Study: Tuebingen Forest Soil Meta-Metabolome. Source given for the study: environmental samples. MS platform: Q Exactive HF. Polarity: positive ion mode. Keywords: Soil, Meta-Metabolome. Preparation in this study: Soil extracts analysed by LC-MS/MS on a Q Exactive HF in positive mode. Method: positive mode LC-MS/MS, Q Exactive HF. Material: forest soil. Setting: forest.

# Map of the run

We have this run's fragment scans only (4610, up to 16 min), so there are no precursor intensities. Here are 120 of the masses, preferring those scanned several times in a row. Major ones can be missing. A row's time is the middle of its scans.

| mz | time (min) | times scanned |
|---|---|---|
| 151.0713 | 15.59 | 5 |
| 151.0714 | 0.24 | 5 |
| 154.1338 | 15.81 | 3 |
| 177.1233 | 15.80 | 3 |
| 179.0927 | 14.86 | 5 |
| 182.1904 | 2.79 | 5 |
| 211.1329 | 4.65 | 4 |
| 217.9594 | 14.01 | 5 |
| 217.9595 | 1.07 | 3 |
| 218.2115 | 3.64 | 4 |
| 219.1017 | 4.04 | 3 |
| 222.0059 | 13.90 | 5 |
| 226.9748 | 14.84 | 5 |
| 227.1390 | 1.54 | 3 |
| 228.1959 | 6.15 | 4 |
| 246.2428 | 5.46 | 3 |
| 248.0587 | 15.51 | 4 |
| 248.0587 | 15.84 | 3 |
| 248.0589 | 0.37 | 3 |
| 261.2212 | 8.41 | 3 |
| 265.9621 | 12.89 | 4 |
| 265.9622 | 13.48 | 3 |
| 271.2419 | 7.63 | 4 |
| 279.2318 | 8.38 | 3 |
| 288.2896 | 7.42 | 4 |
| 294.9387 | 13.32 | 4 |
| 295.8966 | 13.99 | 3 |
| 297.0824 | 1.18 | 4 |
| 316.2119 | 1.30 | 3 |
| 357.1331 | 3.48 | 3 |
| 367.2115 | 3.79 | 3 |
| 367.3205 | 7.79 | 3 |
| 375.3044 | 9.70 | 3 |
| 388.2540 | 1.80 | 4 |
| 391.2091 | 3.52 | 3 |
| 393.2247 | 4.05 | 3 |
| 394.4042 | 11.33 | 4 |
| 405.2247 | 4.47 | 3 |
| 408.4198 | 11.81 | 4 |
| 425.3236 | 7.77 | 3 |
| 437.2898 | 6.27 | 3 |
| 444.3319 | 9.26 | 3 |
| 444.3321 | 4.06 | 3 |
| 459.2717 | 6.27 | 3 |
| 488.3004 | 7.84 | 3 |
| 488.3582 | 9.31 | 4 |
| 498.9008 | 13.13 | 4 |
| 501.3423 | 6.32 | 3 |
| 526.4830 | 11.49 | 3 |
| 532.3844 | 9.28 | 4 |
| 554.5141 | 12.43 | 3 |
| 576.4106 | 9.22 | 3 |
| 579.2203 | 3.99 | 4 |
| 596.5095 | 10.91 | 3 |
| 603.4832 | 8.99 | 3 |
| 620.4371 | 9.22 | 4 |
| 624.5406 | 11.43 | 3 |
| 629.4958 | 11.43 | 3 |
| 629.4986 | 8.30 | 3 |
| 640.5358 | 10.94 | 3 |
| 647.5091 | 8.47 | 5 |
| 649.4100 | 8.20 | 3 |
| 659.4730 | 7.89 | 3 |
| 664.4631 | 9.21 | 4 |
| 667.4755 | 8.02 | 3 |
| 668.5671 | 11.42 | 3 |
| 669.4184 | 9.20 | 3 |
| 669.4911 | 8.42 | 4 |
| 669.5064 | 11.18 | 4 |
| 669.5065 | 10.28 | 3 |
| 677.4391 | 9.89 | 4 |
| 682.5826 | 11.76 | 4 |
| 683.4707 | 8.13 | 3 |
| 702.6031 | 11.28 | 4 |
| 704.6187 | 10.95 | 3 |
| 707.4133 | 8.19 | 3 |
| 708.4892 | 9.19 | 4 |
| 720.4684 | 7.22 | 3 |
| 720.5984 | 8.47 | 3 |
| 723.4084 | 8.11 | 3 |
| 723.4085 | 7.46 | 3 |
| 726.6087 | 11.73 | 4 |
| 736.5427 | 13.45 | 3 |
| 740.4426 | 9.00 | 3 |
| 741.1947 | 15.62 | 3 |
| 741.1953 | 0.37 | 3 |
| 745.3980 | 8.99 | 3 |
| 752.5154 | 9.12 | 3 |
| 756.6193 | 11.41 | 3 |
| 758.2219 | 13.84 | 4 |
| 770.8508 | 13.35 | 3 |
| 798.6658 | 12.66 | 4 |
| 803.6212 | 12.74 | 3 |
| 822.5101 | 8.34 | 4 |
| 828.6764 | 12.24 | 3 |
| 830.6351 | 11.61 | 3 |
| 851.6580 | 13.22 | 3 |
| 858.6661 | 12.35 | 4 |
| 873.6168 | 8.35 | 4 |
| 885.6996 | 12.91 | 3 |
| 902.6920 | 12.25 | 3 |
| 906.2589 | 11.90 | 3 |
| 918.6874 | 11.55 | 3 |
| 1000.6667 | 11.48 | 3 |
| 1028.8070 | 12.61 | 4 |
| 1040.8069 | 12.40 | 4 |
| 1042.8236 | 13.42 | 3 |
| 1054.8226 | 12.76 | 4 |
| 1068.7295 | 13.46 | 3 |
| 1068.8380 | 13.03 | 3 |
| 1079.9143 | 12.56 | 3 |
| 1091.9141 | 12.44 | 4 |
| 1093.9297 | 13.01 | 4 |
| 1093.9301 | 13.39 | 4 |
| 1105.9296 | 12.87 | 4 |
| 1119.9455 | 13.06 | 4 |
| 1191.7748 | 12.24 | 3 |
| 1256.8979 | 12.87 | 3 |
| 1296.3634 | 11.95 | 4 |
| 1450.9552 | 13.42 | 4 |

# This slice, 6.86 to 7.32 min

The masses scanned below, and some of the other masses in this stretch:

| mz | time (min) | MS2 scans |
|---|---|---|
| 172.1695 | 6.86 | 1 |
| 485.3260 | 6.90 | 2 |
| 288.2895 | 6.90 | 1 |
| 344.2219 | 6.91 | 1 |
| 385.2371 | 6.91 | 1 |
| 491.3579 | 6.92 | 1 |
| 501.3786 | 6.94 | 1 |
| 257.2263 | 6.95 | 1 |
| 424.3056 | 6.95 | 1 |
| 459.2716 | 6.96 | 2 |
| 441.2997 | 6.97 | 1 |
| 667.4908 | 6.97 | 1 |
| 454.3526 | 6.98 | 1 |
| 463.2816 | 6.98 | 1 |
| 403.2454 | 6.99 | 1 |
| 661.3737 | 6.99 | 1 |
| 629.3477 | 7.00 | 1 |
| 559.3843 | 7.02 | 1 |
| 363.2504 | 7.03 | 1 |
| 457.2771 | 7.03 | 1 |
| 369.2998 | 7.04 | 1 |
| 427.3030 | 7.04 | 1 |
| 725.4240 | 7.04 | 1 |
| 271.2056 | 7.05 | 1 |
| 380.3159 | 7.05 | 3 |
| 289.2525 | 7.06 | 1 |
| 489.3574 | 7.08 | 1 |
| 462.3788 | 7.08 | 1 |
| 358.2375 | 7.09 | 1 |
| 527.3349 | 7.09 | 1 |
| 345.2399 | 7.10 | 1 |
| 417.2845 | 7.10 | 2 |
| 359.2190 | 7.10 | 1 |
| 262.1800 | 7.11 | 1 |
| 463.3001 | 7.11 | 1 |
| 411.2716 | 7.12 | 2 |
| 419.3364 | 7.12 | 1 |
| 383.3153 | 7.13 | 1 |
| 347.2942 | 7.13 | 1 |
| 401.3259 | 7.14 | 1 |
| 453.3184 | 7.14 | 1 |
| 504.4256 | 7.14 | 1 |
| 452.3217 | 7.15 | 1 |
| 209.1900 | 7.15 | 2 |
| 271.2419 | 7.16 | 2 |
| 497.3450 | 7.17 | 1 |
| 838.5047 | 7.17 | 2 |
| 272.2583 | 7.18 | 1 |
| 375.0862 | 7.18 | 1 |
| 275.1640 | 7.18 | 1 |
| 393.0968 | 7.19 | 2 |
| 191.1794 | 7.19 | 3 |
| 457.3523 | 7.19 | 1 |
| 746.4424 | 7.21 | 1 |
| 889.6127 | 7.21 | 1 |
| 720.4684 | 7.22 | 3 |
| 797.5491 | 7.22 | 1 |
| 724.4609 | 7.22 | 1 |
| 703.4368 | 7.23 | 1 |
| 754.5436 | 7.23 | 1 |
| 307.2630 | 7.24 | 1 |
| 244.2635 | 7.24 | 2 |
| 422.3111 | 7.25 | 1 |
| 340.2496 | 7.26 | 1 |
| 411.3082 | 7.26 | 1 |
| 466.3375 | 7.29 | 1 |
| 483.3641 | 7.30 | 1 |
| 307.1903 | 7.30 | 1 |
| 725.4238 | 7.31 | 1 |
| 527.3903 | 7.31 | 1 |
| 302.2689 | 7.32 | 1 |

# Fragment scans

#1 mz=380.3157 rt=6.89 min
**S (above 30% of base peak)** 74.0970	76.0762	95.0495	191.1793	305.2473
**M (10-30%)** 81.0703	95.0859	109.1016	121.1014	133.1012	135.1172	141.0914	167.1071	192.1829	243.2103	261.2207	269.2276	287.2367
Ion formula probably C23H42NO3+.
Peaks: m/z 74.0970 C4H12N+; m/z 76.0762 C3H10NO+; m/z 81.0703 C6H9+; m/z 95.0495 C6H7O+; m/z 95.0859 C7H11+; m/z 109.1016 C8H13+; m/z 141.0914 C8H13O2+; m/z 167.1071 C10H15O2+; m/z 191.1793 C14H23+; m/z 261.2207 C18H29O+; m/z 269.2276 C20H29+; m/z 287.2367 C20H31O+; m/z 305.2473 C20H33O2+ loss of C3H9NO

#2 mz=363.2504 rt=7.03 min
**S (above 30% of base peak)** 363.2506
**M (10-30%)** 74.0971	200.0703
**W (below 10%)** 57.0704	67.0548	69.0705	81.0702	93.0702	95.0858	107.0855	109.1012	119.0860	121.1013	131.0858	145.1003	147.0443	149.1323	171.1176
Ion C20H36NaO4+, likely [M+Na]+ of C20H36O4; structure open.
Peaks: m/z 57.0704 C4H9+; m/z 67.0548 C5H7+; m/z 69.0705 C5H9+; m/z 81.0702 C6H9+; m/z 93.0702 C7H9+; m/z 95.0858 C7H11+; m/z 107.0855 C8H11+; m/z 109.1012 C8H13+; m/z 119.0860 C9H11+; m/z 131.0858 C10H11+; m/z 149.1323 C11H17+; m/z 171.1176 C13H15+; m/z 363.2506 precursor

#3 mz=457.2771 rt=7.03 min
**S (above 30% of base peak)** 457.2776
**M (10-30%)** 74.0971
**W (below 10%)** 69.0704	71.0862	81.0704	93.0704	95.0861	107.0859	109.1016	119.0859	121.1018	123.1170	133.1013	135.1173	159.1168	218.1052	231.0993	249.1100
Fragments with one fitting formula: 119.0859 C9H11+, 109.1016 C8H13+, 107.0859 C8H11+, 95.0861 C7H11+, 93.0704 C7H9+, 81.0704 C6H9+, 69.0704 C5H9+.

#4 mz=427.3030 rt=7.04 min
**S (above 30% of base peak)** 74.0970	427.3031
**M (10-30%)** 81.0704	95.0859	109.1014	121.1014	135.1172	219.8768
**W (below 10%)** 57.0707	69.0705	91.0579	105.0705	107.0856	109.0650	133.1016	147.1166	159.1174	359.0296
Fragments with one fitting formula: 109.1014 C8H13+, 109.0650 C7H9O+, 107.0856 C8H11+, 95.0859 C7H11+, 81.0704 C6H9+.

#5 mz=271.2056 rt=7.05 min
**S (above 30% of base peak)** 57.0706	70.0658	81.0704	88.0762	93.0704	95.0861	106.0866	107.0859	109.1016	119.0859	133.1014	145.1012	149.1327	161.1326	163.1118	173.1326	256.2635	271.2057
Fragments with one fitting formula: 173.1326 C13H17+, 163.1118 C11H15O+, 161.1326 C12H17+, 149.1327 C11H17+, 119.0859 C9H11+, 109.1016 C8H13+, 107.0859 C8H11+, 95.0861 C7H11+, 93.0704 C7H9+, 81.0704 C6H9+.

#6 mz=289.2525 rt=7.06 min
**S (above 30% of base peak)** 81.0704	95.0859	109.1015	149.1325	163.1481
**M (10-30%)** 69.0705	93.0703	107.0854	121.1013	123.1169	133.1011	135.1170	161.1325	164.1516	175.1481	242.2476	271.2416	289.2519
The ion is C20H33O+.
Peaks: m/z 69.0705 C5H9+; m/z 81.0704 C6H9+; m/z 93.0703 C7H9+; m/z 95.0859 C7H11+; m/z 107.0854 C8H11+; m/z 109.1015 C8H13+; m/z 149.1325 C11H17+; m/z 161.1325 C12H17+; m/z 163.1481 C12H19+; m/z 175.1481 C13H19+; m/z 271.2416 C20H31+ loss of H2O; m/z 289.2519 precursor

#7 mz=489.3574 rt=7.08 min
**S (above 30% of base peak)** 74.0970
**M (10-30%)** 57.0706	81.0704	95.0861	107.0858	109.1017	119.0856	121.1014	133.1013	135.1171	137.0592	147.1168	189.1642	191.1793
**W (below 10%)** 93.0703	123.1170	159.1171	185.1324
The ion is C30H49O5+.
Peaks: m/z 57.0706 C4H9+; m/z 81.0704 C6H9+; m/z 93.0703 C7H9+; m/z 95.0861 C7H11+; m/z 107.0858 C8H11+; m/z 109.1017 C8H13+; m/z 119.0856 C9H11+; m/z 137.0592 C8H9O2+; m/z 185.1324 C14H17+; m/z 189.1642 C14H21+; m/z 191.1793 C14H23+

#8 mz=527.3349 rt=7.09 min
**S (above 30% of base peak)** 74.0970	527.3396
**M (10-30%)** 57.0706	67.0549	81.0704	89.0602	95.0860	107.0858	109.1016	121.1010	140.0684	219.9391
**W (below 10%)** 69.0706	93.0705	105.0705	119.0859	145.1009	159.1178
Fragments with one fitting formula: 119.0859 C9H11+, 109.1016 C8H13+, 107.0858 C8H11+, 95.0860 C7H11+, 89.0602 C4H9O2+, 81.0704 C6H9+, 74.0970 C4H12N+.

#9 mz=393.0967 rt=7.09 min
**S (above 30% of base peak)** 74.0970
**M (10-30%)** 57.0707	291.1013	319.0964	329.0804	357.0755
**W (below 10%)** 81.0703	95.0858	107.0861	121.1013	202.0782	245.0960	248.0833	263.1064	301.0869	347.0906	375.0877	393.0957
Ion C22H17O7+, likely [M+H]+ of C22H16O7; structure open. Much of the strong signal is not assigned to this ion.

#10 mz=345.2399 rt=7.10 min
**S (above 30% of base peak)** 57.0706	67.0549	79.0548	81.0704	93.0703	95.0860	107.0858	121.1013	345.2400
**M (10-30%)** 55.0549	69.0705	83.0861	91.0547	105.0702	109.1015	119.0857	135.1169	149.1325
Ion formula probably C20H34NaO3+.
Peaks: m/z 55.0549 C4H7+; m/z 57.0706 C4H9+; m/z 67.0549 C5H7+; m/z 69.0705 C5H9+; m/z 79.0548 C6H7+; m/z 81.0704 C6H9+; m/z 83.0861 C6H11+; m/z 91.0547 C7H7+; m/z 93.0703 C7H9+; m/z 95.0860 C7H11+; m/z 105.0702 C8H9+; m/z 107.0858 C8H11+; m/z 109.1015 C8H13+; m/z 119.0857 C9H11+; m/z 149.1325 C11H17+; m/z 345.2400 precursor

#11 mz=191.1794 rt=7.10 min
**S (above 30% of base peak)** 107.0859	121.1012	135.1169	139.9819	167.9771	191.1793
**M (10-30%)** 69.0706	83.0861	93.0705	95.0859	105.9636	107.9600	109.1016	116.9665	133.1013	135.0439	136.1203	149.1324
The ion is C14H23+.
Peaks: m/z 69.0706 C5H9+; m/z 83.0861 C6H11+; m/z 93.0705 C7H9+ loss of C7H14; m/z 95.0859 C7H11+ loss of C7H12; m/z 107.0859 C8H11+ loss of C6H12; m/z 109.1016 C8H13+ loss of C6H10; m/z 149.1324 C11H17+ loss of C3H6; m/z 191.1793 precursor

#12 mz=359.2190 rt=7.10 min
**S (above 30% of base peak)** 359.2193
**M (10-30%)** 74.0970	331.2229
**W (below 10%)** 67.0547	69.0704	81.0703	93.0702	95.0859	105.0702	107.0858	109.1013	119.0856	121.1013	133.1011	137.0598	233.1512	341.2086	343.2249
Ion formula probably C20H32NaO4+.
Peaks: m/z 67.0547 C5H7+; m/z 69.0704 C5H9+; m/z 81.0703 C6H9+; m/z 93.0702 C7H9+; m/z 95.0859 C7H11+; m/z 105.0702 C8H9+; m/z 107.0858 C8H11+; m/z 109.1013 C8H13+; m/z 119.0856 C9H11+; m/z 137.0598 C8H9O2+; m/z 233.1512 C13H22NaO2+; m/z 341.2086 C20H30NaO3+ loss of H2O; m/z 359.2193 precursor
Chance of each structure for C20H32O4 [M+Na]+: Prostaglandin A1, CCCCCC(O)C=CC1C=CC(=O)C1CCCCCCC(=O)O: 0.10; something else: 0.90

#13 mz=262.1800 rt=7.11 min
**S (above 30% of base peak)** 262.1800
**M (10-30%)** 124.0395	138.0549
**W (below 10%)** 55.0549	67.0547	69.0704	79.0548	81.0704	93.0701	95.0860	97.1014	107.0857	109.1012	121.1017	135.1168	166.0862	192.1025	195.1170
Ion C16H24NO2+, likely [M+H]+ of C16H23NO2; structure open.
Peaks: m/z 55.0549 C4H7+; m/z 67.0547 C5H7+; m/z 69.0704 C5H9+; m/z 79.0548 C6H7+; m/z 81.0704 C6H9+; m/z 93.0701 C7H9+; m/z 95.0860 C7H11+; m/z 97.1014 C7H13+; m/z 107.0857 C8H11+; m/z 109.1012 C8H13+; m/z 124.0395 C6H6NO2+; m/z 138.0549 C7H8NO2+; m/z 166.0862 C9H12NO2+ loss of C7H12; m/z 192.1025 C11H14NO2+ loss of C5H10; m/z 195.1170 C15H15+; m/z 262.1800 precursor
Chance of each structure for C16H23NO2 [M+H]+: deoxy-PF1140, CC1CC(C)C2c3c(ccnc3O)OC(C)C2(C)C1: 0.07; C=CC1(C)CC(C)CC(C)C1c1c(O)cc[nH]c1=O: 0.06; CCC1CC(CC)C2C3CC(c4c(O)[nH]c(O)c43)C12: 0.03; something else: 0.84

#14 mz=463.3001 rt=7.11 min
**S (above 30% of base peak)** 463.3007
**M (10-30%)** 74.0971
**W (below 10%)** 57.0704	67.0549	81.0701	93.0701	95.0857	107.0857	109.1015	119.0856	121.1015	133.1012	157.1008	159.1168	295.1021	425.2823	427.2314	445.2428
Fragments with one fitting formula: 119.0856 C9H11+, 109.1015 C8H13+, 107.0857 C8H11+, 95.0857 C7H11+, 93.0701 C7H9+, 81.0701 C6H9+.

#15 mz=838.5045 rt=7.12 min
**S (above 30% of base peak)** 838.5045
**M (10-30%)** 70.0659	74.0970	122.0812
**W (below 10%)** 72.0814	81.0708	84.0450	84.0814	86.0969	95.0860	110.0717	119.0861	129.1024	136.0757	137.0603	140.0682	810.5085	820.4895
Fragments with one fitting formula: 137.0603 C8H9O2+, 136.0757 C8H10NO+, 129.1024 C6H13N2O+, 122.0812 C4H12NO3+, 119.0861 C9H11+, 110.0717 C5H8N3+, 95.0860 C7H11+, 86.0969 C5H12N+, 74.0970 C4H12N+.

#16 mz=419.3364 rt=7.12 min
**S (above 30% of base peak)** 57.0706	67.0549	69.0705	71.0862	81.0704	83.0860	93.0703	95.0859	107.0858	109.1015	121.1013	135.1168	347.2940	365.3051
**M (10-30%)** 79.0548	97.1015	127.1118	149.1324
Ion C23H47O6+, likely [M+H]+ of C23H46O6; structure open.
Peaks: m/z 57.0706 C4H9+; m/z 67.0549 C5H7+; m/z 69.0705 C5H9+; m/z 71.0862 C5H11+; m/z 79.0548 C6H7+; m/z 81.0704 C6H9+; m/z 83.0860 C6H11+; m/z 93.0703 C7H9+; m/z 95.0859 C7H11+; m/z 97.1015 C7H13+; m/z 107.0858 C8H11+; m/z 109.1015 C8H13+; m/z 127.1118 C8H15O+; m/z 149.1324 C11H17+; m/z 347.2940 C23H39O2+; m/z 365.3051 C23H41O3+ loss of 3 H2O
Chance of each structure for C23H46O6 [M+H]+: 9,10,12,13-tetrahydroxytricosanoic acid, CCCCCCCCCCC(O)C(O)CC(O)C(O)CCCCCCCC(=O)O: 0.14; CCCCCCCCCC(O)C(O)CCC(O)C(O)CCCCCCCC(=O)O (in silico): 0.03; something else: 0.83

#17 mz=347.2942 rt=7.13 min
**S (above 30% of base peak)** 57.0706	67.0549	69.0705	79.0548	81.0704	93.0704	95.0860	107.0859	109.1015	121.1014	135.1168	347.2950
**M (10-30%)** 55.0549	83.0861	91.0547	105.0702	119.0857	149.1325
The ion is C23H39O2+.
Peaks: m/z 55.0549 C4H7+; m/z 57.0706 C4H9+; m/z 67.0549 C5H7+; m/z 69.0705 C5H9+; m/z 79.0548 C6H7+; m/z 81.0704 C6H9+; m/z 83.0861 C6H11+; m/z 91.0547 C7H7+; m/z 93.0704 C7H9+; m/z 95.0860 C7H11+; m/z 105.0702 C8H9+; m/z 107.0859 C8H11+; m/z 109.1015 C8H13+; m/z 119.0857 C9H11+; m/z 149.1325 C11H17+; m/z 347.2950 precursor

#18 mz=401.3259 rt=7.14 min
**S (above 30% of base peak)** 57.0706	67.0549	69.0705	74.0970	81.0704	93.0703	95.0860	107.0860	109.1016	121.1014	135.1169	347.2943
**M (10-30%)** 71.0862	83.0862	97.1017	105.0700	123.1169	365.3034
Comes out with scan 16, and together they fit one molecule, C23H46O6, as [M+H]+ there and [M+H-H2O]+ here. The ion is then C23H45O5+.
Peaks: m/z 57.0706 C4H9+; m/z 67.0549 C5H7+; m/z 69.0705 C5H9+; m/z 71.0862 C5H11+; m/z 81.0704 C6H9+; m/z 83.0862 C6H11+; m/z 93.0703 C7H9+; m/z 95.0860 C7H11+; m/z 97.1017 C7H13+; m/z 105.0700 C8H9+; m/z 107.0860 C8H11+; m/z 109.1016 C8H13+; m/z 347.2943 C23H39O2+ loss of 3 H2O

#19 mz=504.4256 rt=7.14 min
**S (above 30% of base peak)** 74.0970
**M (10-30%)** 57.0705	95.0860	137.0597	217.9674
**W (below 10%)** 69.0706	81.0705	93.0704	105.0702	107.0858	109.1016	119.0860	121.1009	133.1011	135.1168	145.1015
Fragments with one fitting formula: 109.1016 C8H13+, 107.0858 C8H11+, 95.0860 C7H11+, 93.0704 C7H9+.

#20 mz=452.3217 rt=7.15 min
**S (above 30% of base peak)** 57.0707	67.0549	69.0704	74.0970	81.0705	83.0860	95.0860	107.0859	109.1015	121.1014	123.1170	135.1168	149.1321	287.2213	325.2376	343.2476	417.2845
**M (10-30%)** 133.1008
The ion is C22H46NO8+.
Peaks: m/z 57.0707 C4H9+; m/z 67.0549 C5H7+; m/z 69.0704 C5H9+; m/z 81.0705 C6H9+; m/z 83.0860 C6H11+; m/z 95.0860 C7H11+; m/z 107.0859 C8H11+; m/z 109.1015 C8H13+; m/z 149.1321 C11H17+; m/z 287.2213 C16H31O4+; m/z 325.2376 C19H33O4+; m/z 343.2476 C19H35O5+; m/z 417.2845 C22H41O7+ loss of H2O + NH3

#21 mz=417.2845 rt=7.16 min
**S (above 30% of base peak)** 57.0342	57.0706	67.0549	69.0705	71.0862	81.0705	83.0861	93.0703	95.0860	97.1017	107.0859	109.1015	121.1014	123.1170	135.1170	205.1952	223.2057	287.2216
Ion formula probably C22H41O7+.
Peaks: m/z 57.0342 C3H5O+; m/z 57.0706 C4H9+; m/z 67.0549 C5H7+; m/z 69.0705 C5H9+; m/z 71.0862 C5H11+; m/z 81.0705 C6H9+; m/z 83.0861 C6H11+; m/z 93.0703 C7H9+; m/z 95.0860 C7H11+; m/z 97.1017 C7H13+; m/z 107.0859 C8H11+; m/z 109.1015 C8H13+; m/z 205.1952 C15H25+; m/z 223.2057 C15H27O+; m/z 287.2216 C16H31O4+

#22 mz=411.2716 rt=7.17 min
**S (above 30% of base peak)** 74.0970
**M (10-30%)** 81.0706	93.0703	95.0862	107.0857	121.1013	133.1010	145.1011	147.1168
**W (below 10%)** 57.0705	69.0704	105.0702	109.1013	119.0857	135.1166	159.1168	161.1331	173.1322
Fragments with one fitting formula: 161.1331 C12H17+, 119.0857 C9H11+, 109.1013 C8H13+, 107.0857 C8H11+, 105.0702 C8H9+, 93.0703 C7H9+.

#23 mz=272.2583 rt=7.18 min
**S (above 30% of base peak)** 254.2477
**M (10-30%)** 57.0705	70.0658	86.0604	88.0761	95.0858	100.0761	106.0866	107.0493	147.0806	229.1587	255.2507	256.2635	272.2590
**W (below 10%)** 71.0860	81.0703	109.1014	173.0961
The ion is C16H34NO2+.
Peaks: m/z 57.0705 C4H9+; m/z 71.0860 C5H11+; m/z 81.0703 C6H9+; m/z 95.0858 C7H11+; m/z 109.1014 C8H13+; m/z 254.2477 C16H32NO+ loss of H2O; m/z 272.2590 precursor

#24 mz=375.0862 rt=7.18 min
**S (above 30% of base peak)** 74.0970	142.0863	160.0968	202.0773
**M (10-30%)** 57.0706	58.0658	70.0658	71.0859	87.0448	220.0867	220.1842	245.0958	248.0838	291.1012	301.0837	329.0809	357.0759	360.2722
Elutes with scan 9, and together they fit one molecule, C22H16O7, as [M+H]+ there and [M+H-H2O]+ here. From this scan alone: Losses from the precursor: H2O to 357.0759, CH2O2 to 329.0809. Fragments with one fitting formula: 160.0968 C7H14NO3+, 142.0863 C7H12NO2+, 71.0859 C5H11+.

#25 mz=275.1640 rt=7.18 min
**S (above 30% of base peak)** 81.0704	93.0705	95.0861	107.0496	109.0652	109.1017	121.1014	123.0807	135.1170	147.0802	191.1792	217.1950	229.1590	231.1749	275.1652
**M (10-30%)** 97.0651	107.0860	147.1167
Ion C17H23O3+, likely [M+H]+ of C17H22O3; structure open.
Peaks: m/z 81.0704 C6H9+; m/z 93.0705 C7H9+; m/z 95.0861 C7H11+; m/z 97.0651 C6H9O+; m/z 107.0496 C7H7O+; m/z 107.0860 C8H11+; m/z 109.0652 C7H9O+; m/z 109.1017 C8H13+; m/z 123.0807 C8H11O+; m/z 147.0802 C10H11O+; m/z 191.1792 C14H23+ loss of C3O3; m/z 229.1590 C16H21O+ loss of CH2O2; m/z 231.1749 C16H23O+ loss of CO2; m/z 275.1652 precursor
Chance of each structure for C17H22O3 [M+H]+: Podocarpic acid, CC1(C(=O)O)CCCC2(C)c3cc(O)ccc3CCC12: 0.26; something else: 0.74

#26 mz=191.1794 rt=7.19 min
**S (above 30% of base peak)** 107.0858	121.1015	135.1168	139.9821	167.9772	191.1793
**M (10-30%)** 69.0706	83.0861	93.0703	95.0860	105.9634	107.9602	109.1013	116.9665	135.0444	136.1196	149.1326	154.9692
The ion is C14H23+.
Peaks: m/z 69.0706 C5H9+; m/z 83.0861 C6H11+; m/z 93.0703 C7H9+ loss of C7H14; m/z 95.0860 C7H11+ loss of C7H12; m/z 107.0858 C8H11+ loss of C6H12; m/z 109.1013 C8H13+ loss of C6H10; m/z 149.1326 C11H17+ loss of C3H6; m/z 191.1793 precursor

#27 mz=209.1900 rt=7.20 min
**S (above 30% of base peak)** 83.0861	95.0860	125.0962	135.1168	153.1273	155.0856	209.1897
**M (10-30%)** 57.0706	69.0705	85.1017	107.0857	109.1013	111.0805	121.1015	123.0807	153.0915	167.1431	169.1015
Level 4: C14H25O+.
Peaks: m/z 57.0706 C4H9+; m/z 69.0705 C5H9+; m/z 83.0861 C6H11+; m/z 85.1017 C6H13+; m/z 95.0860 C7H11+; m/z 107.0857 C8H11+; m/z 109.1013 C8H13+; m/z 111.0805 C7H11O+ loss of C7H14; m/z 123.0807 C8H11O+ loss of C6H14; m/z 125.0962 C8H13O+ loss of C6H12; m/z 153.1273 C10H17O+ loss of C4H8; m/z 167.1431 C11H19O+ loss of C3H6; m/z 209.1897 precursor

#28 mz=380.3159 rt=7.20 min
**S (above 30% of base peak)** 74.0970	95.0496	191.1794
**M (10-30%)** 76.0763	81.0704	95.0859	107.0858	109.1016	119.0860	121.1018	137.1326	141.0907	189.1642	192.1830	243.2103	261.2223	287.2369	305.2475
Ion formula probably C23H42NO3+.
Peaks: m/z 74.0970 C4H12N+; m/z 76.0763 C3H10NO+; m/z 81.0704 C6H9+; m/z 95.0496 C6H7O+; m/z 95.0859 C7H11+; m/z 107.0858 C8H11+; m/z 109.1016 C8H13+; m/z 119.0860 C9H11+; m/z 137.1326 C10H17+; m/z 141.0907 C8H13O2+; m/z 189.1642 C14H21+; m/z 191.1794 C14H23+; m/z 261.2223 C18H29O+; m/z 287.2369 C20H31O+; m/z 305.2475 C20H33O2+ loss of C3H9NO

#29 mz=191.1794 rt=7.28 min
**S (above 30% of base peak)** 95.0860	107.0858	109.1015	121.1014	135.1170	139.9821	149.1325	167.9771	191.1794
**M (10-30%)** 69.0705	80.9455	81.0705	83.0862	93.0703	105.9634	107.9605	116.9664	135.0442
The ion is C14H23+.
Peaks: m/z 69.0705 C5H9+; m/z 81.0705 C6H9+; m/z 83.0862 C6H11+; m/z 93.0703 C7H9+ loss of C7H14; m/z 95.0860 C7H11+ loss of C7H12; m/z 107.0858 C8H11+ loss of C6H12; m/z 109.1015 C8H13+ loss of C6H10; m/z 149.1325 C11H17+ loss of C3H6; m/z 191.1794 precursor

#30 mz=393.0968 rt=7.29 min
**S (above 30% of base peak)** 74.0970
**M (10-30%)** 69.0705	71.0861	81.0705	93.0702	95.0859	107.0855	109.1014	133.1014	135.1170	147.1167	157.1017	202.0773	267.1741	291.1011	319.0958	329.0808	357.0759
The ion is C22H17O7+. A better scan would help confirm this.

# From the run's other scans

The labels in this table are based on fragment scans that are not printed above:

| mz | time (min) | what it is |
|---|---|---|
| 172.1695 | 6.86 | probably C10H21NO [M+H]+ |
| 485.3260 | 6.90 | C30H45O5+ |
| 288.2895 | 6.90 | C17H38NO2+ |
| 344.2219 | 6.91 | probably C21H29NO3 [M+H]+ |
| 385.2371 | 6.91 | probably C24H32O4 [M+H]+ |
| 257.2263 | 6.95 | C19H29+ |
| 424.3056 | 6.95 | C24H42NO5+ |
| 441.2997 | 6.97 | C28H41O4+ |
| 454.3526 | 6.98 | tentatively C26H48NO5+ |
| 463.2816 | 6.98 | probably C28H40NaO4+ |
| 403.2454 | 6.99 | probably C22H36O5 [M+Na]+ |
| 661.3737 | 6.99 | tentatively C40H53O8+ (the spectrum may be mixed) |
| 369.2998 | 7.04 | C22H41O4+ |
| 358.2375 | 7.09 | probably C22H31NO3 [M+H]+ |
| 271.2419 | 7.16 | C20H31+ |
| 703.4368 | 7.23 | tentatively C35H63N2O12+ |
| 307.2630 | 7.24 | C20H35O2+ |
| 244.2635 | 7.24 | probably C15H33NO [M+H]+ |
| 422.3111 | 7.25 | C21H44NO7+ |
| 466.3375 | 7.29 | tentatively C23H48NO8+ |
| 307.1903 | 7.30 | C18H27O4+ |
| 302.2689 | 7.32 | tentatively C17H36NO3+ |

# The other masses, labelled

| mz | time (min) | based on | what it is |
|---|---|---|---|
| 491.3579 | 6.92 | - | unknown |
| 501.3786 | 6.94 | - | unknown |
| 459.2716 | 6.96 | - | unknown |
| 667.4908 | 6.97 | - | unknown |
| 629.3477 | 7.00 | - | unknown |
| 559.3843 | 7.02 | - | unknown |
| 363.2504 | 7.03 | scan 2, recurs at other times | probably C20H36O4 [M+Na]+ (perhaps background, or a peak's tail) |
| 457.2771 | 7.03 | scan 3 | unknown |
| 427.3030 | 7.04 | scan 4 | unknown |
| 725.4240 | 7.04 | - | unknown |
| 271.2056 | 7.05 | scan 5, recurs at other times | unknown (perhaps background, or a peak's tail) |
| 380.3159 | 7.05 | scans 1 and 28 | tentatively C23H42NO3+ |
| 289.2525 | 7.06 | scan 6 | C20H33O+ |
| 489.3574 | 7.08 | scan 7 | C30H49O5+ |
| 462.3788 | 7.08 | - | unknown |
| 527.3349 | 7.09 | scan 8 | unknown |
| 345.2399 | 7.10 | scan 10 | tentatively C20H34NaO3+ |
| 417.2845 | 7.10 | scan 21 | tentatively C22H41O7+ |
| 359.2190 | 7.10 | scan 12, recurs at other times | tentatively C20H32NaO4+ (perhaps background, or a peak's tail) |
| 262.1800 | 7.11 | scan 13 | probably C16H23NO2 [M+H]+ |
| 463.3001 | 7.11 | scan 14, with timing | probably [M+2Na-H]+ of the molecule that gives 419.3364 (C23H46O6) |
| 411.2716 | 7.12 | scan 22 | unknown |
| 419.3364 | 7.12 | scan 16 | probably C23H46O6 [M+H]+ |
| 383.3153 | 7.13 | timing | probably [M+H-2H2O]+ of the molecule that gives 419.3364 (C23H46O6) |
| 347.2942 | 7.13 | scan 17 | C23H39O2+ |
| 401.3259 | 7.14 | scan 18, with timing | probably [M+H-H2O]+ of the molecule that gives 419.3364 (C23H46O6) |
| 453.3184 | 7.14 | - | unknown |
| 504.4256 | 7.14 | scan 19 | unknown |
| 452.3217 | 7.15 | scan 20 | C22H46NO8+ |
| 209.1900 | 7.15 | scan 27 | C14H25O+ |
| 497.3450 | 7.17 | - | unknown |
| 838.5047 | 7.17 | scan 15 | unknown |
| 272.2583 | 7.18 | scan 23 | C16H34NO2+ |
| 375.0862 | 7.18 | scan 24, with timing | probably [M+H-H2O]+ of the molecule that gives 393.0968 (C22H16O7) |
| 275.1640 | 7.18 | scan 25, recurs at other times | probably C17H22O3 [M+H]+ (perhaps background, or a peak's tail) |
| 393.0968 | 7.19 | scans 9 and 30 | probably C22H16O7 [M+H]+ (the spectrum may be mixed) |
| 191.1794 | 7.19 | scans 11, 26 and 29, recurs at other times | C14H23+ (perhaps background, or a peak's tail) |
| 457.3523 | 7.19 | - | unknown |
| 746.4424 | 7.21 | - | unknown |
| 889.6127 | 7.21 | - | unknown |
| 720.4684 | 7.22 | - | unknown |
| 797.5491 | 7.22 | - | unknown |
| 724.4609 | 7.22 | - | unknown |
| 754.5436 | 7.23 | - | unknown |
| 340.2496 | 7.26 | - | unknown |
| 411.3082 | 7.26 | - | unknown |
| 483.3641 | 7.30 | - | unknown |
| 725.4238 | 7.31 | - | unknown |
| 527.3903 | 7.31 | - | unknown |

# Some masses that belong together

- At 7.12 min, 4 masses probably come from one molecule, C23H46O6: 419.3364 [M+H]+, 401.3259 [M+H-H2O]+, 383.3153 [M+H-2H2O]+ and 463.3001 [M+2Na-H]+.
- At 7.19 min, 2 masses probably come from one molecule, C22H16O7: 393.0968 [M+H]+ and 375.0862 [M+H-H2O]+.